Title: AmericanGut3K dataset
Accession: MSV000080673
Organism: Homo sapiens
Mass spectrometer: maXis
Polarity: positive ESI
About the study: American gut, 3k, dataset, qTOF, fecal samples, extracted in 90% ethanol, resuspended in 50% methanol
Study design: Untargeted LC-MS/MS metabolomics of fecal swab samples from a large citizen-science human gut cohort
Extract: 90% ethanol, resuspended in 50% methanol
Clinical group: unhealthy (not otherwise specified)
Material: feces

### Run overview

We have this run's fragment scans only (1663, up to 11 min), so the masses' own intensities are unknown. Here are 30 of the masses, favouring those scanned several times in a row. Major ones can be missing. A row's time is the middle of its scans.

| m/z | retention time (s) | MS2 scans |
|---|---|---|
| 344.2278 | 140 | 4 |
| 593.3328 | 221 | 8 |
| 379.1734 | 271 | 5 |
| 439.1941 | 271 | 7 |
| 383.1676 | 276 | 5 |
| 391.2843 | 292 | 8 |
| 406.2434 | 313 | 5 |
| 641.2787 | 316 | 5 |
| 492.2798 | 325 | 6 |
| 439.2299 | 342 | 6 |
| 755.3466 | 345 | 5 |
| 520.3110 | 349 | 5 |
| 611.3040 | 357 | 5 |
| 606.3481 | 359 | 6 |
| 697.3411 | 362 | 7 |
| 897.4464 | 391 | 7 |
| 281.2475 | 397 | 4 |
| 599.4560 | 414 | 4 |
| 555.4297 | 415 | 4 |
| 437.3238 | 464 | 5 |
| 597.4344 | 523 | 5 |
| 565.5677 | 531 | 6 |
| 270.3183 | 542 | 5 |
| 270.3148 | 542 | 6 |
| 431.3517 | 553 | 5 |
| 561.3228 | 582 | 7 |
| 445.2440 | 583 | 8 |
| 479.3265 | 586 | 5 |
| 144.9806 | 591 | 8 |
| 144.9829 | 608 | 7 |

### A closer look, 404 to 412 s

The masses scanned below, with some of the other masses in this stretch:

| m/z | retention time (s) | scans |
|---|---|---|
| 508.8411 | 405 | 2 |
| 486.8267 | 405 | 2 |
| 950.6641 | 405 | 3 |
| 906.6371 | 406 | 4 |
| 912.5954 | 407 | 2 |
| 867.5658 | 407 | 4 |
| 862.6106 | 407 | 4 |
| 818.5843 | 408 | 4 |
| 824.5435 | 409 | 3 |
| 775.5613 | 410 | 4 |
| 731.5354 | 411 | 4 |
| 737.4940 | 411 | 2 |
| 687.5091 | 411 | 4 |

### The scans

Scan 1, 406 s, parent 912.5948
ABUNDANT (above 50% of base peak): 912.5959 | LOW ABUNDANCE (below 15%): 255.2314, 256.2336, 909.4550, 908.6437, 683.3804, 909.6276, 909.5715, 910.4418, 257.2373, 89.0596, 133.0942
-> Tentative composition C49H87NO12P+. A better scan would help confirm this.

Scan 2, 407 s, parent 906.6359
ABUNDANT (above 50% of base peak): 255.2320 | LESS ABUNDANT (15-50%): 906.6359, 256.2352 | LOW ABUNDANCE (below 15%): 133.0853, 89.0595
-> [M+NH4]+ of C44H88O17; probably CCCCCCCCCCCCCC(=O)OCCOCCOCCOCCOCCOCCOCCOCCOCCOCCOCCOCCOCCOCCOCCO or a near isomer. (p = 0.78) Likely class: Fatty Acyls.

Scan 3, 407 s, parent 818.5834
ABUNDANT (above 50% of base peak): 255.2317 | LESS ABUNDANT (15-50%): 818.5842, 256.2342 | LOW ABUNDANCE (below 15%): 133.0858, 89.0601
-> Fragment formulas: 255.2317 C16H31O2+, 133.0858 C6H13O3+, 89.0601 C4H9O2+. [M+NH4]+ of C40H80O15; probably CCCCCCCCCCCCCC(=O)OCCOCCOCCOCCOCCOCCOCCOCCOCCOCCOCCOCCOCCO or a near isomer. (p = 0.78) Likely class: Fatty Acyls.

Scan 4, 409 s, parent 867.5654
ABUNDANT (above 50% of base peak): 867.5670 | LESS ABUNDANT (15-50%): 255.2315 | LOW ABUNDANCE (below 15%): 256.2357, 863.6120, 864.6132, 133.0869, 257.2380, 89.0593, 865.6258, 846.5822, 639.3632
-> Tentative composition C42H84NaO16+. This ion alone may not settle the call.

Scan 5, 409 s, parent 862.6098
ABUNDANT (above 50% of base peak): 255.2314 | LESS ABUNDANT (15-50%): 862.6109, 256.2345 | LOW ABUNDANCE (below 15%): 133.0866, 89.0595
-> [M+NH4]+ of C42H84O16; probably CCCCCCCCCCCCCC(=O)OCCOCCOCCOCCOCCOCCOCCOCCOCCOCCOCCOCCOCCOCCO or a near isomer. (p = 0.78) Likely class: Fatty Acyls.

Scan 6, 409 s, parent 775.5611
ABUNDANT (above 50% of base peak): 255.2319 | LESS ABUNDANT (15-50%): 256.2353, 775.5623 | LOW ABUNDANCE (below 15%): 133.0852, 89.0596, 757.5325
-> Tentative composition C39H81O14+. The selected precursor is its M+2 isotope peak. (p = 0.61)

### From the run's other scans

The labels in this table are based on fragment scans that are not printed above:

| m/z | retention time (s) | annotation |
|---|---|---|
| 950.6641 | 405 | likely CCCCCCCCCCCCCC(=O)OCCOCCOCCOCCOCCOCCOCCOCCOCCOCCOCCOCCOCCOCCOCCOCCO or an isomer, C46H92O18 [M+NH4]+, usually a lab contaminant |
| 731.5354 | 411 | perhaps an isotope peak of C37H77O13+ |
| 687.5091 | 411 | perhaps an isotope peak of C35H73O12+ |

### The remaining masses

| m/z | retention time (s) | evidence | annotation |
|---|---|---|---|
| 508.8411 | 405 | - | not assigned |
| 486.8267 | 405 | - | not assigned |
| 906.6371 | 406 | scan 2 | likely CCCCCCCCCCCCCC(=O)OCCOCCOCCOCCOCCOCCOCCOCCOCCOCCOCCOCCOCCOCCOCCO or an isomer, C44H88O17 [M+NH4]+, usually a lab contaminant |
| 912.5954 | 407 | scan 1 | tentatively C49H87NO12P+ |
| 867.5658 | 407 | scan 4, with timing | probably [M+Na]+ of the molecule that gives 862.6106 (C42H84O16), usually a lab contaminant |
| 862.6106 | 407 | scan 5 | likely CCCCCCCCCCCCCC(=O)OCCOCCOCCOCCOCCOCCOCCOCCOCCOCCOCCOCCOCCOCCO or an isomer, C42H84O16 [M+NH4]+, usually a lab contaminant |
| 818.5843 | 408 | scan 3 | likely CCCCCCCCCCCCCC(=O)OCCOCCOCCOCCOCCOCCOCCOCCOCCOCCOCCOCCOCCO or an isomer, C40H80O15 [M+NH4]+, usually a lab contaminant |
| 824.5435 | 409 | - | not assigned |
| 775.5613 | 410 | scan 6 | perhaps an isotope peak of C39H81O14+ |
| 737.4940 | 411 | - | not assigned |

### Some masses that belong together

- At 407 s, 2 masses probably come from one molecule, likely CCCCCCCCCCCCCC(=O)OCCOCCOCCOCCOCCOCCOCCOCCOCCOCCOCCOCCOCCOCCO or an isomer (C42H84O16), usually a lab contaminant: 862.6106 [M+NH4]+ and 867.5658 [M+Na]+.